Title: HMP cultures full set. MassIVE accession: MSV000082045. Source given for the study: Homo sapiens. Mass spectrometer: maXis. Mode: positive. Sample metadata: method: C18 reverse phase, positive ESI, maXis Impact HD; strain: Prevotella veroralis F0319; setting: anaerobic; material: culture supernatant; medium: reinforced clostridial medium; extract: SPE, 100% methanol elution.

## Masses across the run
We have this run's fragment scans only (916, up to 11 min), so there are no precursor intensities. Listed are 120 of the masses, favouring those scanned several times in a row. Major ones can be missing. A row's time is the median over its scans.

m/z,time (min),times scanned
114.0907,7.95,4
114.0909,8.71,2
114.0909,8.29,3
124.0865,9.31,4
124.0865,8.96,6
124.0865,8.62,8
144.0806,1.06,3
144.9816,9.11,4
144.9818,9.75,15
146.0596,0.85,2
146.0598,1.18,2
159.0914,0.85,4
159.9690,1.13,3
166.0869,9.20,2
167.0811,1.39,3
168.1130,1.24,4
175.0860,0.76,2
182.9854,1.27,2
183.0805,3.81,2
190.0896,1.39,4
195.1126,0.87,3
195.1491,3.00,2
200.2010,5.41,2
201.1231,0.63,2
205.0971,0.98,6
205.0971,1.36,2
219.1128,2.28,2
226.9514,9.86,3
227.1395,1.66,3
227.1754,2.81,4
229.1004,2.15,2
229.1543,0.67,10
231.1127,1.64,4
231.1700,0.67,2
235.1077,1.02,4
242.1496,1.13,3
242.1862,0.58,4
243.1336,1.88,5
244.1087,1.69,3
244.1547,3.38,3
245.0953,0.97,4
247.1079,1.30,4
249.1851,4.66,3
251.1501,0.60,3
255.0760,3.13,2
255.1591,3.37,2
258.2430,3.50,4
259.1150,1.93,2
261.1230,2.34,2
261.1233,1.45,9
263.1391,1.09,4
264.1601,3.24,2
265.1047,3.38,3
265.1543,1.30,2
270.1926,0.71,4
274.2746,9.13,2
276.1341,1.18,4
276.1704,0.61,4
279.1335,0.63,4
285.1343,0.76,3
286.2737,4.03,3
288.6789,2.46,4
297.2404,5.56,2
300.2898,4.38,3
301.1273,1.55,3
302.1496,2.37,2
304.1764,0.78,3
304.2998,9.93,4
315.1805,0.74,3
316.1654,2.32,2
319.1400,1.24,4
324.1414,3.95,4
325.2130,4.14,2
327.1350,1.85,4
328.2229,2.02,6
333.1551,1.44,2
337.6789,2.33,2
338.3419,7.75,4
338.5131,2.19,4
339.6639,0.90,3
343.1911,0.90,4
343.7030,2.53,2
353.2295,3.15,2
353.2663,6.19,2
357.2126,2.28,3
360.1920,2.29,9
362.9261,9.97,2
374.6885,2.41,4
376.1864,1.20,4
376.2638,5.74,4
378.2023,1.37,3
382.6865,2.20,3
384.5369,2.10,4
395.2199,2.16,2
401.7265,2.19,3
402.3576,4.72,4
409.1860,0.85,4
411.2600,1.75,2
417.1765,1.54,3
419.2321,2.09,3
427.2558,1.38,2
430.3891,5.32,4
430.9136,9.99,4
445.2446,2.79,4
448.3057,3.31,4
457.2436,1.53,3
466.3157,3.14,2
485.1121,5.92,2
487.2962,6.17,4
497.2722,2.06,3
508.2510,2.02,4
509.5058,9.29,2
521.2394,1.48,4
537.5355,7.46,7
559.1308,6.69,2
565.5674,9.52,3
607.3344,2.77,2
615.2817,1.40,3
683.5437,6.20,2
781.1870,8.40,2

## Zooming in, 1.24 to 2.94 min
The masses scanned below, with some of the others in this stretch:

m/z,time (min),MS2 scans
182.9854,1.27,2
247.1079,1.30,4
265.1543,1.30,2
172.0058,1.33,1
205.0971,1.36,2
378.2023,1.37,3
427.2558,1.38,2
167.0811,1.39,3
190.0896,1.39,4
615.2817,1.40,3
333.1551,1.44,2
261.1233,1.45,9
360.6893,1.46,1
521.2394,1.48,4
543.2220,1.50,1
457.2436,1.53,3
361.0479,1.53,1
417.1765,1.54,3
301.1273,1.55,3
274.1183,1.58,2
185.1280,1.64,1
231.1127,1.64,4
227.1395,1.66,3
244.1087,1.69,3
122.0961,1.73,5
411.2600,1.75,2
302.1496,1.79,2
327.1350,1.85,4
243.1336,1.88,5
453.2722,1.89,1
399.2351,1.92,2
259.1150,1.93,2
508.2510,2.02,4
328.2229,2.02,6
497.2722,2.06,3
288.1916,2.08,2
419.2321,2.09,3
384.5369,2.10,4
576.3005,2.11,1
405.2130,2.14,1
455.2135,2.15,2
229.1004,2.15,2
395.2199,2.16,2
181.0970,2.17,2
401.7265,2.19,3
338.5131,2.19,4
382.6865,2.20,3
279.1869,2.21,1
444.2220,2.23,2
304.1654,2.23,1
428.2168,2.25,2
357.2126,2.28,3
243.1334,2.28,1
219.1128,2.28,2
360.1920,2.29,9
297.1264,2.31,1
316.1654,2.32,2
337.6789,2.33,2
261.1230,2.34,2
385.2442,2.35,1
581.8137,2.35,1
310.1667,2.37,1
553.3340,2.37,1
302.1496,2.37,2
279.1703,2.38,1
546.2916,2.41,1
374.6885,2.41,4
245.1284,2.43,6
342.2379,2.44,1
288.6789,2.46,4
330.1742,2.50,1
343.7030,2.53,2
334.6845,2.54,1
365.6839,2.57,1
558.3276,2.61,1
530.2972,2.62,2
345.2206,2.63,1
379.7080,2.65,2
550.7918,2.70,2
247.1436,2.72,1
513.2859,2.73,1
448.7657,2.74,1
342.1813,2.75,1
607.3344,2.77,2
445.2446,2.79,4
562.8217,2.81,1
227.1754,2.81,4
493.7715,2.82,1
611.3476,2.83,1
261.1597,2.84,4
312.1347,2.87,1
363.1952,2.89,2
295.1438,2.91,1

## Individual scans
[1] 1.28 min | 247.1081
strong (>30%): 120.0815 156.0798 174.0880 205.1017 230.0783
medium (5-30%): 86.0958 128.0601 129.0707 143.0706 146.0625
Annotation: Likely formula C13H14N2O3 ([M+H]+, ion C13H15N2O3+). Estimated probability 0.81.
Annotated peaks:
156.0798: C11H10N+ (C2H5NO3 lost)
143.0706: C7H11O3+ (C6H4N2 lost)
129.0707: C10H9+ (C3H6N2O3 lost)
120.0815: C8H10N+ (C5H5NO3 lost)
Candidates for C13H14N2O3 [M+H]+, with the chance of each:
Hyrtioreticulin C, CC1NC(C(=O)O)Cc2c[nH]c3ccc(O)c1c23: 0.09
NC1CCc2cccc3c2N(C1=O)C(C(=O)O)C3: 0.04
O=C(O)C1Cc2c([nH]c3ccccc23)C(CO)N1: 0.03
none of these: 0.84

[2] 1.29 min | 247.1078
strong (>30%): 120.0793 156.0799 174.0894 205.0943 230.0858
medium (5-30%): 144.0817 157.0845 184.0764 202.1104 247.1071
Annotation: Likely formula C13H14N2O3 ([M+H]+, ion C13H15N2O3+).

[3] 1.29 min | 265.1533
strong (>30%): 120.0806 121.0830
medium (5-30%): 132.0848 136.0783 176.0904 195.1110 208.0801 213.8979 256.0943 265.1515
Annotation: [M+H]+ of C14H20N2O3; a weak lead is Phenylalanylvaline, CC(C)C(NC(=O)C(N)Cc1ccccc1)C(=O)O or something close to it.

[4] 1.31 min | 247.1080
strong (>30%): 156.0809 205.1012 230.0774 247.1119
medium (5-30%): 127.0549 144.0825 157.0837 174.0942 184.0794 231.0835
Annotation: Likely formula C13H14N2O3 ([M+H]+, ion C13H15N2O3+).

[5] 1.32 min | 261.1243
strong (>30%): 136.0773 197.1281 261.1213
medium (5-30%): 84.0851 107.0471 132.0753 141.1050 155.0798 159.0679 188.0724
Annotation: Best ion formula, uncertain: C14H17N2O3+.

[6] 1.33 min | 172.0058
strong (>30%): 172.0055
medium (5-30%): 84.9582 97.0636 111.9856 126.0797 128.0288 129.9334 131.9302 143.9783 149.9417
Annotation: Best ion formula, uncertain: C6H6NO3S+. This scan alone may not settle the call.

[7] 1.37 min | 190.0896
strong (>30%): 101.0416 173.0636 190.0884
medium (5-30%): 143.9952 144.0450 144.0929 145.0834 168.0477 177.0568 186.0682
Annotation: Composition C8H16NO2S+; not identified further. Estimated probability 0.98.
Annotated peaks:
190.0884: precursor
173.0636: C8H13O2S+ (NH3 lost)
101.0416: C5H9S+ (C3H7NO2 lost)

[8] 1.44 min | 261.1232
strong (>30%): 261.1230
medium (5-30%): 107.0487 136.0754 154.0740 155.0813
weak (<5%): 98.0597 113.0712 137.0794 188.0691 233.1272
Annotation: C14H16N2O3, [M+H]+: cyclo(tyrosyl-prolyl) or an isomer (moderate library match). O=C1C(Cc2ccc(O)cc2)N=C(O)C2CCCN12. Belongs to Organic acids and derivatives > Carboxylic acids and derivatives.
Annotated peaks:
261.1230: precursor
233.1272: C13H17N2O2+ (CO lost)
155.0813: C7H11N2O2+ (C7H6O lost)
154.0740: C7H10N2O2+•
136.0754: C8H10NO+ (C6H7NO2 lost)
113.0712: C5H9N2O+ (C9H8O2 lost)
107.0487: C7H7O+ (C7H10N2O2 lost)
98.0597: C5H8NO+ (C9H9NO2 lost)

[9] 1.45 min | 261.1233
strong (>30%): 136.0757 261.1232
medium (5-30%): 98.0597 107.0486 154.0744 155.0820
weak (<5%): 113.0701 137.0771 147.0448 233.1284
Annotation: C14H16N2O3, [M+H]+: cyclo(tyrosyl-prolyl) or an isomer (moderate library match). O=C1C(Cc2ccc(O)cc2)N=C(O)C2CCCN12. Compound class: Carboxylic acids and derivatives.
Annotated peaks:
261.1232: precursor
233.1284: C13H17N2O2+ (CO lost)
155.0820: C7H11N2O2+ (C7H6O lost)
154.0744: C7H10N2O2+•
147.0448: C9H7O2+ (C5H10N2O lost)
136.0757: C8H10NO+ (C6H7NO2 lost)
113.0701: C5H9N2O+ (C9H8O2 lost)
107.0486: C7H7O+ (C7H10N2O2 lost)
98.0597: C5H8NO+ (C9H9NO2 lost)

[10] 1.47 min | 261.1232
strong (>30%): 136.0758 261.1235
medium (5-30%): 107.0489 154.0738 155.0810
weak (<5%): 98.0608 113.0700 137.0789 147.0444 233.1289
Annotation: C14H16N2O3, [M+H]+: cyclo(tyrosyl-prolyl) or an isomer (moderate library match). O=C1C(Cc2ccc(O)cc2)N=C(O)C2CCCN12. (Organic acids and derivatives > Carboxylic acids and derivatives).
Annotated peaks:
261.1235: precursor
233.1289: C13H17N2O2+ (CO lost)
155.0810: C7H11N2O2+ (C7H6O lost)
154.0738: C7H10N2O2+•
147.0444: C9H7O2+ (C5H10N2O lost)
136.0758: C8H10NO+ (C6H7NO2 lost)
113.0700: C5H9N2O+ (C9H8O2 lost)
107.0489: C7H7O+ (C7H10N2O2 lost)
98.0608: C5H8NO+ (C9H9NO2 lost)

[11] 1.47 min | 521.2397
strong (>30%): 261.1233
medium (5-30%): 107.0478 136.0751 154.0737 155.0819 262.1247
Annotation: Elutes with scan 8, and together they fit one molecule, C14H16N2O3, as [M+H]+ there and [2M+H]+ here. That would make the ion C28H33N4O6+.
Annotated peaks:
261.1233: C14H17N2O3+
155.0819: C7H11N2O2+
136.0751: C8H10NO+

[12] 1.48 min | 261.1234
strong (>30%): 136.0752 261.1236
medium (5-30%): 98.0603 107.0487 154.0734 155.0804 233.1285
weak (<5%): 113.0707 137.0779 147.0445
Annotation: C14H16N2O3, [M+H]+: cyclo(tyrosyl-prolyl) or an isomer (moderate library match). O=C1C(Cc2ccc(O)cc2)N=C(O)C2CCCN12. Class: Organic acids and derivatives > Carboxylic acids and derivatives.
Annotated peaks:
261.1236: precursor
233.1285: C13H17N2O2+ (CO lost)
155.0804: C7H11N2O2+ (C7H6O lost)
154.0734: C7H10N2O2+•
147.0445: C9H7O2+ (C5H10N2O lost)
136.0752: C8H10NO+ (C6H7NO2 lost)
113.0707: C5H9N2O+ (C9H8O2 lost)
107.0487: C7H7O+ (C7H10N2O2 lost)
98.0603: C5H8NO+ (C9H9NO2 lost)

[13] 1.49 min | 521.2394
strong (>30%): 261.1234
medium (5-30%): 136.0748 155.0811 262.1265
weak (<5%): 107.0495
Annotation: Comes out with scan 8, and together they fit one molecule, C14H16N2O3, as [M+H]+ there and [2M+H]+ here. So this ion is probably C28H33N4O6+.
Annotated peaks:
261.1234: C14H17N2O3+
155.0811: C7H11N2O2+
136.0748: C8H10NO+
107.0495: C7H7O+

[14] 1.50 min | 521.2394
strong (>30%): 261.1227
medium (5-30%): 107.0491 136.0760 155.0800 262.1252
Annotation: Comes out with scan 8, and the two masses fit one molecule, C14H16N2O3, as [M+H]+ there and [2M+H]+ here. The ion is then C28H33N4O6+.
Annotated peaks:
261.1227: C14H17N2O3+
155.0800: C7H11N2O2+
136.0760: C8H10NO+
107.0491: C7H7O+

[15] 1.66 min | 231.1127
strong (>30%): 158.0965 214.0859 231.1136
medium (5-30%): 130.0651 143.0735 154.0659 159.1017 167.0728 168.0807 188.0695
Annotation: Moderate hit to Tetrahydroharman-3-carboxylic acid, CC1NC(C(=O)O)Cc2c1[nH]c1ccccc21; C13H14N2O2 as [M+H]+. The formula is firmer than the structure. (Alkaloids and derivatives / Harmala alkaloids).
Annotated peaks:
231.1136: precursor
214.0859: C13H12NO2+ (NH3 lost)
188.0695: C11H10NO2+ (C2H5N lost)
168.0807: C12H10N+ (CH5NO2 lost)
158.0965: C11H12N+ (C2H3NO2 lost)
143.0735: C10H9N+•
130.0651: C9H8N+ (C4H7NO2 lost)

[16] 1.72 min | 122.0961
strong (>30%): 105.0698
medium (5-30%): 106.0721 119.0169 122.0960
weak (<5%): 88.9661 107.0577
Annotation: Composition C8H12N+; not identified further. Estimated probability 1.00.
Annotated peaks:
122.0960: precursor
105.0698: C8H9+ (NH3 lost)

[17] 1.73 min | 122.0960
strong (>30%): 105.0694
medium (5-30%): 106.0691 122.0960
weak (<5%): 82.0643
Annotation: Composition C8H12N+; not identified further. Estimated probability 1.00.
Annotated peaks:
122.0960: precursor
105.0694: C8H9+ (NH3 lost)
82.0643: C5H8N+ (C3H4 lost)

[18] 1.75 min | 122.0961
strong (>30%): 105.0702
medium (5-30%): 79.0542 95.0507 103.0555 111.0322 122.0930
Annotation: Composition C8H12N+; not identified further. Estimated probability 0.92.
Annotated peaks:
105.0702: C8H9+ (NH3 lost)
79.0542: C6H7+ (C2H5N lost)

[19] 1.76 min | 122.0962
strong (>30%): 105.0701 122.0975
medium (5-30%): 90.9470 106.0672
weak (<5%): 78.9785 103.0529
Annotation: Composition C8H12N+; not identified further. Estimated probability 1.00.
Annotated peaks:
105.0701: C8H9+ (NH3 lost)

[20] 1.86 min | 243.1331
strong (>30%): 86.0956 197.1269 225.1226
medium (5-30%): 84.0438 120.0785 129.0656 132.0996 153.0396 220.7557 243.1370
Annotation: Likely formula C11H18N2O4 ([M+H]+, ion C11H19N2O4+). Estimated probability 0.96. Likely class: Carboxylic acids and derivatives.
Annotated peaks:
225.1226: C11H17N2O3+ (H2O lost)
197.1269: C10H17N2O2+ (CH2O2 lost)
129.0656: C5H9N2O2+ (C6H10O2 lost)
86.0956: C5H12N+ (C6H7NO4 lost)
84.0438: C4H6NO+ (C7H13NO3 lost)
Candidates for C11H18N2O4 [M+H]+, with the chance of each:
Pyroglutamylleucine, CC(C)CC(NC(=O)C1CCC(=O)N1)C(=O)O: 0.38
PyroglutamylIsoleucine, CCC(C)C(NC(=O)C1CCC(=O)N1)C(=O)O: 0.14
2-[(5-oxopyrrolidine-2-carbonyl)amino]hexanoic acid, CCCCC(NC(=O)C1CCC(=O)N1)C(=O)O: 0.04
none of these: 0.44

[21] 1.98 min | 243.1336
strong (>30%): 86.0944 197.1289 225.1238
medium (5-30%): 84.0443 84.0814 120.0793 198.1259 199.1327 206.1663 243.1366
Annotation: Likely formula C11H18N2O4 ([M+H]+, ion C11H19N2O4+). Estimated probability 0.93. Likely class: Carboxylic acids and derivatives.
Annotated peaks:
225.1238: C11H17N2O3+ (H2O lost)
197.1289: C10H17N2O2+ (CH2O2 lost)
120.0793: C8H10N+ (C3H9NO4 lost)
84.0814: C5H10N+ (C6H9NO4 lost)
84.0443: C4H6NO+ (C7H13NO3 lost)
Candidates for C11H18N2O4 [M+H]+, with the chance of each:
CC(C)CC1NC(=O)C(CCC(=O)O)NC1=O: 0.38
Pyroglutamylleucine, CC(C)CC(NC(=O)C1CCC(=O)N1)C(=O)O: 0.06
3-(5-butan-2-yl-3,6-dioxopiperazin-2-yl)propanoic acid, CCC(C)C1NC(=O)C(CCC(=O)O)NC1=O: 0.06
none of these: 0.50

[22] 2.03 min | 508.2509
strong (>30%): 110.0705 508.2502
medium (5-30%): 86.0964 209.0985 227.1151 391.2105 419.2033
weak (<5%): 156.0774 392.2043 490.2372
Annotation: Likely formula C22H33N7O7 ([M+H]+, ion C22H34N7O7+). Estimated probability 0.92. Likely class: Polypeptides.
Annotated peaks:
508.2502: precursor
490.2372: C22H32N7O6+ (H2O lost)
419.2033: C19H27N6O5+ (C3H7NO2 lost)
110.0705: C5H8N3+
86.0964: C5H12N+
Candidates for C22H33N7O7 [M+H]+, with the chance of each:
CCC(C)C(NC(=O)CNC(=O)C1CCC(=O)N1)C(=O)NC(Cc1cnc[nH]1)C(=O)NC(C)C(=O)O (in silico): 0.21
none of these: 0.79

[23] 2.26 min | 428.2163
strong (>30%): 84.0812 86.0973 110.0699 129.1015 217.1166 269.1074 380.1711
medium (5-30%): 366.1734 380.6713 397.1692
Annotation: Small ions: 86.0973 C5H12N+, 84.0812 C5H10N+.

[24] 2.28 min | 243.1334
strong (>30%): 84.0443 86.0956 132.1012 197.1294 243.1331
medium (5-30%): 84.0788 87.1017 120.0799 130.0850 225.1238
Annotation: Likely formula C11H18N2O4 ([M+H]+, ion C11H19N2O4+). Estimated probability 0.89. Likely class: Carboxylic acids and derivatives.
Annotated peaks:
243.1331: precursor
225.1238: C11H17N2O3+ (H2O lost)
197.1294: C10H17N2O2+ (CH2O2 lost)
132.1012: C6H14NO2+ (C5H5NO2 lost)
130.0850: C6H12NO2+ (C5H7NO2 lost)
120.0799: C8H10N+ (C3H9NO4 lost)
86.0956: C5H12N+ (C6H7NO4 lost)
84.0443: C4H6NO+ (C7H13NO3 lost)
Candidates for C11H18N2O4 [M+H]+, with the chance of each:
Pyroglutamylleucine, CC(C)CC(NC(=O)C1CCC(=O)N1)C(=O)O: 0.20
PyroglutamylIsoleucine, CCC(C)C(NC(=O)C1CCC(=O)N1)C(=O)O: 0.08
2-[(5-oxopyrrolidine-2-carbonyl)amino]hexanoic acid, CCCCC(NC(=O)C1CCC(=O)N1)C(=O)O: 0.06
none of these: 0.66

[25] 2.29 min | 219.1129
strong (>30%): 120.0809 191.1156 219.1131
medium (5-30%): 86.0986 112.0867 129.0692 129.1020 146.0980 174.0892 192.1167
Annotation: Likely formula C12H14N2O2 ([M+H]+, ion C12H15N2O2+). Estimated probability 0.92. Likely class: Carboxylic acids and derivatives. This scan alone may not settle the call.
Annotated peaks:
219.1131: precursor
129.0692: C10H9+ (C2H6N2O2 lost)
120.0809: C8H10N+ (C4H5NO2 lost)
Candidates for C12H14N2O2 [M+H]+, with the chance of each:
Cyclo(L-Phe-Ala), CC1NC(=O)C(Cc2ccccc2)NC1=O: 0.26
CC(N)C1=NC(Cc2ccccc2)C(=O)O1 (in silico): 0.04
CC1N=C(C(N)Cc2ccccc2)OC1=O (in silico): 0.03
none of these: 0.67

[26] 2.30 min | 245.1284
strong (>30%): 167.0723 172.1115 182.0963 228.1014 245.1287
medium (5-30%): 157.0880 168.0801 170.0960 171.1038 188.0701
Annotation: Composition C14H17N2O2+; not identified further. Estimated probability 1.00. Likely class: Harmala alkaloids.
Annotated peaks:
245.1287: precursor
228.1014: C14H14NO2+ (NH3 lost)
188.0701: C11H10NO2+ (C3H7N lost)
182.0963: C13H12N+ (CH5NO2 lost)
172.1115: C12H14N+ (C2H3NO2 lost)
171.1038: C12H13N+•
170.0960: C12H12N+ (C2H5NO2 lost)
168.0801: C12H10N+ (C2H7NO2 lost)
167.0723: C12H9N+•
157.0880: C11H11N+•

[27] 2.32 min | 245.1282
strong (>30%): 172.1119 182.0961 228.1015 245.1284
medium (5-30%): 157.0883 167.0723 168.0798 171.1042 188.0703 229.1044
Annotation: Composition C14H17N2O2+; not identified further. Estimated probability 1.00.
Annotated peaks:
245.1284: precursor
228.1015: C14H14NO2+ (NH3 lost)
188.0703: C11H10NO2+ (C3H7N lost)
182.0961: C13H12N+ (CH5NO2 lost)
172.1119: C12H14N+ (C2H3NO2 lost)
171.1042: C12H13N+•
168.0798: C12H10N+ (C2H7NO2 lost)
167.0723: C12H9N+•
157.0883: C11H11N+•

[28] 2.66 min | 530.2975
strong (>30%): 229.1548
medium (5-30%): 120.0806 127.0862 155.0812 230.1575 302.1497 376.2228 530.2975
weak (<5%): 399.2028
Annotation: Likely formula C27H39N5O6 ([M+H]+, ion C27H40N5O6+). Estimated probability 0.98. Likely class: Polypeptides.
Annotated peaks:
530.2975: precursor
376.2228: C20H30N3O4+ (C7H10N2O2 lost)
302.1497: C16H20N3O3+
229.1548: C11H21N2O3+
155.0812: C7H11N2O2+
127.0862: C6H11N2O+
120.0806: C8H10N+
Candidates for C27H39N5O6 [M+H]+, with the chance of each:
CCC(C)C(NC(=O)C1CCCN1C(=O)C(Cc1ccccc1)NC(=O)C1CCCN1C(=O)CN)C(=O)O: 0.49
CC(C)CC(NC(=O)C1CCCN1C(=O)C(Cc1ccccc1)NC(=O)C1CCCN1C(=O)CN)C(=O)O: 0.21
none of these: 0.30

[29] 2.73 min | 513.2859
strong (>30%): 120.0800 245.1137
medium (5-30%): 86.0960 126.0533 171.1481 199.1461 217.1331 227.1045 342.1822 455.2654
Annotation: Small ions: 120.0800 C8H10N+, 86.0960 C5H12N+.

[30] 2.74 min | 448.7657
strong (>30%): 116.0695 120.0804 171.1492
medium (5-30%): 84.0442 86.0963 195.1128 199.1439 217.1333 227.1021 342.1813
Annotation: Small ions: 120.0804 C8H10N+, 116.0695 C5H10NO2+, 86.0963 C5H12N+, 84.0442 C4H6NO+.

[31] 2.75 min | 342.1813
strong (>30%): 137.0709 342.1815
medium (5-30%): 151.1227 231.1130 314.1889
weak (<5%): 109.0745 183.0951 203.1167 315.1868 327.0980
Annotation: Likely formula C19H23N3O3 ([M+H]+, ion C19H24N3O3+). Estimated probability 0.81.
Annotated peaks:
342.1815: precursor
231.1130: C13H15N2O2+ (C6H9NO lost)
203.1167: C12H15N2O+ (C7H9NO2 lost)
151.1227: C9H15N2+ (C10H9NO3 lost)
137.0709: C7H9N2O+
109.0745: C6H9N2+

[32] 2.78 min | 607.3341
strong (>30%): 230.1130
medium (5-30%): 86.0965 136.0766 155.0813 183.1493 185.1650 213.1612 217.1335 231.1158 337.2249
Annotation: Small ions: 86.0965 C5H12N+.

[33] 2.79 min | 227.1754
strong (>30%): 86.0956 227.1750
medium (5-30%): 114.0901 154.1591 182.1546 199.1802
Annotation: [M+H]+ of C12H22N2O2; a weak lead is Cyclo(L-leucyl-leucyl), CC(C)CC1NC(=O)C(CC(C)C)NC1=O or something close to it. Estimated probability 0.51. Likely class: Carboxylic acids and derivatives.
Annotated peaks:
227.1750: precursor
199.1802: C11H23N2O+ (CO lost)
182.1546: C11H20NO+ (CH3NO lost)
154.1591: C10H20N+ (C2H3NO2 lost)
114.0901: C6H12NO+ (C6H11NO lost)
86.0956: C5H12N+ (C7H11NO2 lost)

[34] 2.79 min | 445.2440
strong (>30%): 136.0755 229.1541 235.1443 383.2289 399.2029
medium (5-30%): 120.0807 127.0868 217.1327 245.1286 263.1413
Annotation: Losses from the precursor: C2H6O to 399.2029. Small ions: 127.0868 C6H11N2O+, 120.0807 C8H10N+. Candidate ion formulas, none certain: C23H33N4O5+, score 0.14.

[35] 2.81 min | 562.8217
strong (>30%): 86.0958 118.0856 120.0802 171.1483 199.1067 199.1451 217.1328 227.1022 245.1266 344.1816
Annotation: Small ions: 120.0802 C8H10N+, 118.0856 C5H12NO2+, 86.0958 C5H12N+.

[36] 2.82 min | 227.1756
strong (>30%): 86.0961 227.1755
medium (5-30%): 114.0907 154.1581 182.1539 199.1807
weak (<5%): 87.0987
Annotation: [M+H]+ of C12H22N2O2; a weak lead is Cyclo(L-leucyl-leucyl), CC(C)CC1NC(=O)C(CC(C)C)NC1=O or something close to it. Estimated probability 0.51. Likely class: Carboxylic acids and derivatives.
Annotated peaks:
227.1755: precursor
199.1807: C11H23N2O+ (CO lost)
182.1539: C11H20NO+ (CH3NO lost)
154.1581: C10H20N+ (C2H3NO2 lost)
114.0907: C6H12NO+ (C6H11NO lost)
86.0961: C5H12N+ (C7H11NO2 lost)

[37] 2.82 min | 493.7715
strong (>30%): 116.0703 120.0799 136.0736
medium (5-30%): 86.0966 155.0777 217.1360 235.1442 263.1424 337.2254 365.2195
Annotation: Small ions: 116.0703 C5H10NO2+, 86.0966 C5H12N+.

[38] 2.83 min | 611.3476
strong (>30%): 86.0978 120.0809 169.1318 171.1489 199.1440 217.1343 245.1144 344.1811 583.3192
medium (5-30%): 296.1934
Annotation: Small ions: 120.0809 C8H10N+.

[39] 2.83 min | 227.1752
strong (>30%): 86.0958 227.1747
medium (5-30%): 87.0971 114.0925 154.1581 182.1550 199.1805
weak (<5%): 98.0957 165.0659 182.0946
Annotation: Likely formula C12H22N2O2 ([M+H]+, ion C12H23N2O2+). Estimated probability 0.91. Likely class: Carboxylic acids and derivatives. This scan alone may not settle the call.
Annotated peaks:
227.1747: precursor
199.1805: C11H23N2O+ (CO lost)
154.1581: C10H20N+ (C2H3NO2 lost)
98.0957: C6H12N+ (C6H11NO2 lost)
86.0958: C5H12N+ (C7H11NO2 lost)
Candidates for C12H22N2O2 [M+H]+, with the chance of each:
Cyclo(L-leucyl-leucyl), CC(C)CC1NC(=O)C(CC(C)C)NC1=O: 0.30
Cyclo-(Leu-Ile), CCC(C)C1N=C(O)C(CC(C)C)N=C1O: 0.09
cyclo(L-isoleucyl-isoleucyl), CCC(C)C1NC(=O)C(C(C)CC)NC1=O: 0.05
none of these: 0.56

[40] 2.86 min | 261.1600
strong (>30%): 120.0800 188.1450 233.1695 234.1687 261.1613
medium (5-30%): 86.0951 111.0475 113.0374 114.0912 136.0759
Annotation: Likely formula C15H20N2O2 ([M+H]+, ion C15H21N2O2+). Estimated probability 0.91.
Annotated peaks:
261.1613: precursor
136.0759: C8H10NO+ (C7H11NO lost)
120.0800: C8H10N+ (C7H11NO2 lost)
114.0912: C6H12NO+ (C9H9NO lost)
113.0374: C9H5+ (C6H16N2O2 lost)
86.0951: C5H12N+ (C10H9NO2 lost)

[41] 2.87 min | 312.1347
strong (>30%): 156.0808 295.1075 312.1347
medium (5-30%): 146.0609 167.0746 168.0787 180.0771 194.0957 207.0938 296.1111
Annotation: Likely formula C17H17N3O3 ([M+H]+, ion C17H18N3O3+). Estimated probability 0.83.
Annotated peaks:
312.1347: precursor
295.1075: C17H15N2O3+ (NH3 lost)
194.0957: C14H12N+ (C3H6N2O3 lost)
180.0771: C8H10N3O2+ (C9H8O lost)
168.0787: C9H12O3+•
156.0808: C11H10N+ (C6H8N2O3 lost)

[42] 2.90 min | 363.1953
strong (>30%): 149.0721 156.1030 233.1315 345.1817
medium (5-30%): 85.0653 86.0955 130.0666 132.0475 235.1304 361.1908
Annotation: Best ion formula, uncertain: C16H31N2O5S+.

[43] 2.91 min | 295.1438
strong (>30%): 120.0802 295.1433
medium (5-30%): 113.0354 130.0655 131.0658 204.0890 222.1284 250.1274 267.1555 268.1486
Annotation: Likely formula C18H18N2O2 ([M+H]+, ion C18H19N2O2+). Estimated probability 0.84.
Annotated peaks:
222.1284: C16H16N+ (C2H3NO2 lost)
204.0890: C11H12N2O2+•
130.0655: C9H8N+ (C9H11NO2 lost)
120.0802: C8H10N+ (C10H9NO2 lost)
113.0354: C4H5N2O2+ (C14H14 lost)

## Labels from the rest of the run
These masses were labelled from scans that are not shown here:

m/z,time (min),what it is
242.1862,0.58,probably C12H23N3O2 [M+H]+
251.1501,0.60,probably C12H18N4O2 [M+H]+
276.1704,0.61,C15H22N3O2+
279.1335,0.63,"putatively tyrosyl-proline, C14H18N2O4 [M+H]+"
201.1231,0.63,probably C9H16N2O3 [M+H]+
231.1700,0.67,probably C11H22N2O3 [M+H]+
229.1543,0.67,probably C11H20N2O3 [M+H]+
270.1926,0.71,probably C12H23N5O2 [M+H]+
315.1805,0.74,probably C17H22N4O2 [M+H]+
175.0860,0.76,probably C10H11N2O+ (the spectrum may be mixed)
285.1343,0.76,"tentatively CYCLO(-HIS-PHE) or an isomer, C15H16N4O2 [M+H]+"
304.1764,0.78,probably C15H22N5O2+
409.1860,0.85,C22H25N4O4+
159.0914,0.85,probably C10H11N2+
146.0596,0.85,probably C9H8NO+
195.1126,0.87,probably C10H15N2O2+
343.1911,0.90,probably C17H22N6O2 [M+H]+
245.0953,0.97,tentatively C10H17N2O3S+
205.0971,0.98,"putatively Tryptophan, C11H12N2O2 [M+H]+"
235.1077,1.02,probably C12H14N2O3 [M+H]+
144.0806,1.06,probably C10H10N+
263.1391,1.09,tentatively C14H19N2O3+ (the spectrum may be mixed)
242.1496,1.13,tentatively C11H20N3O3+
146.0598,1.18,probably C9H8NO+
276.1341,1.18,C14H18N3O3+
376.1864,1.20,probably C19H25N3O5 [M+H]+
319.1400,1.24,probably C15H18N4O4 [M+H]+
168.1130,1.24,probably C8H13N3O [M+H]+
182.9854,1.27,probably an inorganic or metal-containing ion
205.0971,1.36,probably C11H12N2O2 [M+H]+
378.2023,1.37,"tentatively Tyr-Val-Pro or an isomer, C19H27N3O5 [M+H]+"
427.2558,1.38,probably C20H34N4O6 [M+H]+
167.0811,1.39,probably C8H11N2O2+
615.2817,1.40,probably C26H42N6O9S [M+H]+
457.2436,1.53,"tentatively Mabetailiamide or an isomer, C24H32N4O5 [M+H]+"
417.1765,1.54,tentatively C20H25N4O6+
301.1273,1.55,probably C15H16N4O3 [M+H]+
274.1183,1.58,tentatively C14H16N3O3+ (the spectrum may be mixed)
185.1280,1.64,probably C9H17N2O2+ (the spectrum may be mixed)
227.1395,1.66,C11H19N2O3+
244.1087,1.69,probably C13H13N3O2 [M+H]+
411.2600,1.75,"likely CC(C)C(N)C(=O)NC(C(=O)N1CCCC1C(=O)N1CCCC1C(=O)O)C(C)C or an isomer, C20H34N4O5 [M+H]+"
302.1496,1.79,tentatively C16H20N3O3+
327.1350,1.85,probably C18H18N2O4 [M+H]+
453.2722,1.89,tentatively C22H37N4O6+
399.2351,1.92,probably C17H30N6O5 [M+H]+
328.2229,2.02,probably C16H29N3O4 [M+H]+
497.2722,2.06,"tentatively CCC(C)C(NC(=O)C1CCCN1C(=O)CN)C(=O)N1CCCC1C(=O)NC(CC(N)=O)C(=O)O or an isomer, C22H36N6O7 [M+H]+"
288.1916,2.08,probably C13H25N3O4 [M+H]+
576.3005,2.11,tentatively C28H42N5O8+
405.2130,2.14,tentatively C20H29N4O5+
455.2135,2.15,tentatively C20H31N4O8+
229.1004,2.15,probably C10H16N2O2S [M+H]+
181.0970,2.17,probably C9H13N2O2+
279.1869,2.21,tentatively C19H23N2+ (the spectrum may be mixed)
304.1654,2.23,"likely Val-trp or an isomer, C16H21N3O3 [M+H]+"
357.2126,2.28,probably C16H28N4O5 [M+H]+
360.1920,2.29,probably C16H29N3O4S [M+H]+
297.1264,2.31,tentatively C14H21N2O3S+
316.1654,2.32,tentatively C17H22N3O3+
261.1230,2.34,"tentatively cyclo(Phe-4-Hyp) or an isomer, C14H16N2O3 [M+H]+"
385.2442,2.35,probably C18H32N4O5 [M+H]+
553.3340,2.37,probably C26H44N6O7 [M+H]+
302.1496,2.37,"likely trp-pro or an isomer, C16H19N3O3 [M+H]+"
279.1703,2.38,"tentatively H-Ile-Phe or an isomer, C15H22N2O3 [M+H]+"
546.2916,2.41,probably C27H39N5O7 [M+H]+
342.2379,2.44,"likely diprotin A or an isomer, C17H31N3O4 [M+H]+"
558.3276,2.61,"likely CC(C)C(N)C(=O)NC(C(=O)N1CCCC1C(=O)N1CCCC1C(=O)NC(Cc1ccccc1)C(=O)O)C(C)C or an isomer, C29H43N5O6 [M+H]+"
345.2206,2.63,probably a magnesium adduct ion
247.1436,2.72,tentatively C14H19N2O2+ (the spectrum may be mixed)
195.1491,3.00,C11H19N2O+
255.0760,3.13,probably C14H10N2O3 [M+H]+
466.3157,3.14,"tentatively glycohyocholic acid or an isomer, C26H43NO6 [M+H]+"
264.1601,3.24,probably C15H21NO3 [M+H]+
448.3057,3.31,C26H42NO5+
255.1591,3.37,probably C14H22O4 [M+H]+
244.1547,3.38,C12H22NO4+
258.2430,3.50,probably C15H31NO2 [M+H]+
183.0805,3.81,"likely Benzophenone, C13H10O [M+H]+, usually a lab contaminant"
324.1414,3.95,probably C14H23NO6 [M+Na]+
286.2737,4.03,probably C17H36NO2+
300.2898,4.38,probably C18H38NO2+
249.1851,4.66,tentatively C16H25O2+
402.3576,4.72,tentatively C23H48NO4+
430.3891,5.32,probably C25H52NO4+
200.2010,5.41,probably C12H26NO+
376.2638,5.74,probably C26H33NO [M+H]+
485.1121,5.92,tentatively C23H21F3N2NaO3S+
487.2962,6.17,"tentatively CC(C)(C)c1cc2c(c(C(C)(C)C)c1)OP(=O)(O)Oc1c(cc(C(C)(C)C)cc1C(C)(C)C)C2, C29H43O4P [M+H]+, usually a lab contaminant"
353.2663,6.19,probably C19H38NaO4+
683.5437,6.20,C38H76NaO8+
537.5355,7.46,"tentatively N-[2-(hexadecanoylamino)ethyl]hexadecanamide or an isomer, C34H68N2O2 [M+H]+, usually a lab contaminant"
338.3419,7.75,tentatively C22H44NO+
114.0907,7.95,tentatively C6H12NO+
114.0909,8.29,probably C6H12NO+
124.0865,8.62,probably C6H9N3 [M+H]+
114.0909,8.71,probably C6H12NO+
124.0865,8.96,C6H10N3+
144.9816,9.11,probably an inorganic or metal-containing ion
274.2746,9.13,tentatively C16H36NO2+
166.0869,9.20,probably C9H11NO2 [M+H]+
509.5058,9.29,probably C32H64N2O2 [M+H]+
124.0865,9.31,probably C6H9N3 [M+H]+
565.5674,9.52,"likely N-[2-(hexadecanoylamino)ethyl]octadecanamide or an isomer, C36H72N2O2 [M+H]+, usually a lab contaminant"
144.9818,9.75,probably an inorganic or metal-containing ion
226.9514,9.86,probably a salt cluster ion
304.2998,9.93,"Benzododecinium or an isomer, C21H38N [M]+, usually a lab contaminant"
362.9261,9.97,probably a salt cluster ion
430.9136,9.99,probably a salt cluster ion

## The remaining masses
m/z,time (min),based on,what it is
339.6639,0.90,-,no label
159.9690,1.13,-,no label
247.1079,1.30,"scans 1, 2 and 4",probably C13H14N2O3 [M+H]+
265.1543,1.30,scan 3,"tentatively Phenylalanylvaline or an isomer, C14H20N2O3 [M+H]+"
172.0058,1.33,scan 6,tentatively C6H6NO3S+
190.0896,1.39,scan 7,C8H16NO2S+
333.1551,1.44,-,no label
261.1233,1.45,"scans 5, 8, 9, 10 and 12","tentatively cyclo(tyrosyl-prolyl) or an isomer, C14H16N2O3 [M+H]+"
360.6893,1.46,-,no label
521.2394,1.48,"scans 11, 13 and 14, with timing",probably [2M+H]+ of the molecule that gives 261.1233 (tentatively cyclo(tyrosyl-prolyl) or an isomer)
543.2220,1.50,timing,probably [2M+Na]+ of the molecule that gives 261.1233 (tentatively cyclo(tyrosyl-prolyl) or an isomer)
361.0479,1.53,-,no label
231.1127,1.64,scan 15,"tentatively Tetrahydroharman-3-carboxylic acid or an isomer, C13H14N2O2 [M+H]+"
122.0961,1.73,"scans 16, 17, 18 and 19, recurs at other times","C8H12N+ (perhaps background, or a peak's tail)"
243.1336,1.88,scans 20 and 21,probably C11H18N2O4 [M+H]+
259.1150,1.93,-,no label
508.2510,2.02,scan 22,probably C22H33N7O7 [M+H]+
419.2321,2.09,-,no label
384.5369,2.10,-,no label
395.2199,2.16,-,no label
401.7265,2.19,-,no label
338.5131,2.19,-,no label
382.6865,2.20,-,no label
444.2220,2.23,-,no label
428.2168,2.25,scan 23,no label
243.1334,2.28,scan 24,probably C11H18N2O4 [M+H]+
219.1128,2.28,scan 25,probably C12H14N2O2 [M+H]+
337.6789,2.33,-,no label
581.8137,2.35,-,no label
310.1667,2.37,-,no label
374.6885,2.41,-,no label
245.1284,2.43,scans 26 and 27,C14H17N2O2+
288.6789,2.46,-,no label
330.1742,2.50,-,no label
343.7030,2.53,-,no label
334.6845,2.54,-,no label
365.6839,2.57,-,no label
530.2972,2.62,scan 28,probably C27H39N5O6 [M+H]+
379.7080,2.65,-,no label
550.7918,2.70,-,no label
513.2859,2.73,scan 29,no label
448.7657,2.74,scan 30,no label
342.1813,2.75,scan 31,probably C19H23N3O3 [M+H]+
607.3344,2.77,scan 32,no label
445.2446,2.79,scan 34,no label
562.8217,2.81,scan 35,no label
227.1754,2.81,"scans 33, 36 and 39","tentatively Cyclo(L-leucyl-leucyl) or an isomer, C12H22N2O2 [M+H]+"
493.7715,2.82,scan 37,no label
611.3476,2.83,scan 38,no label
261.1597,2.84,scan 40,probably C15H20N2O2 [M+H]+
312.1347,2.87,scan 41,probably C17H17N3O3 [M+H]+
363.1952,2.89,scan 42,tentatively C16H31N2O5S+
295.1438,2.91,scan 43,probably C18H18N2O2 [M+H]+
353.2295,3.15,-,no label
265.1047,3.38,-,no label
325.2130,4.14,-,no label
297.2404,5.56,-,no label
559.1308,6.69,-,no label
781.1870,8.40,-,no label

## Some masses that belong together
- At 1.45 min, 3 masses probably come from one molecule, tentatively cyclo(tyrosyl-prolyl) or an isomer (C14H16N2O3): 261.1233 [M+H]+, 521.2394 [2M+H]+ and 543.2220 [2M+Na]+.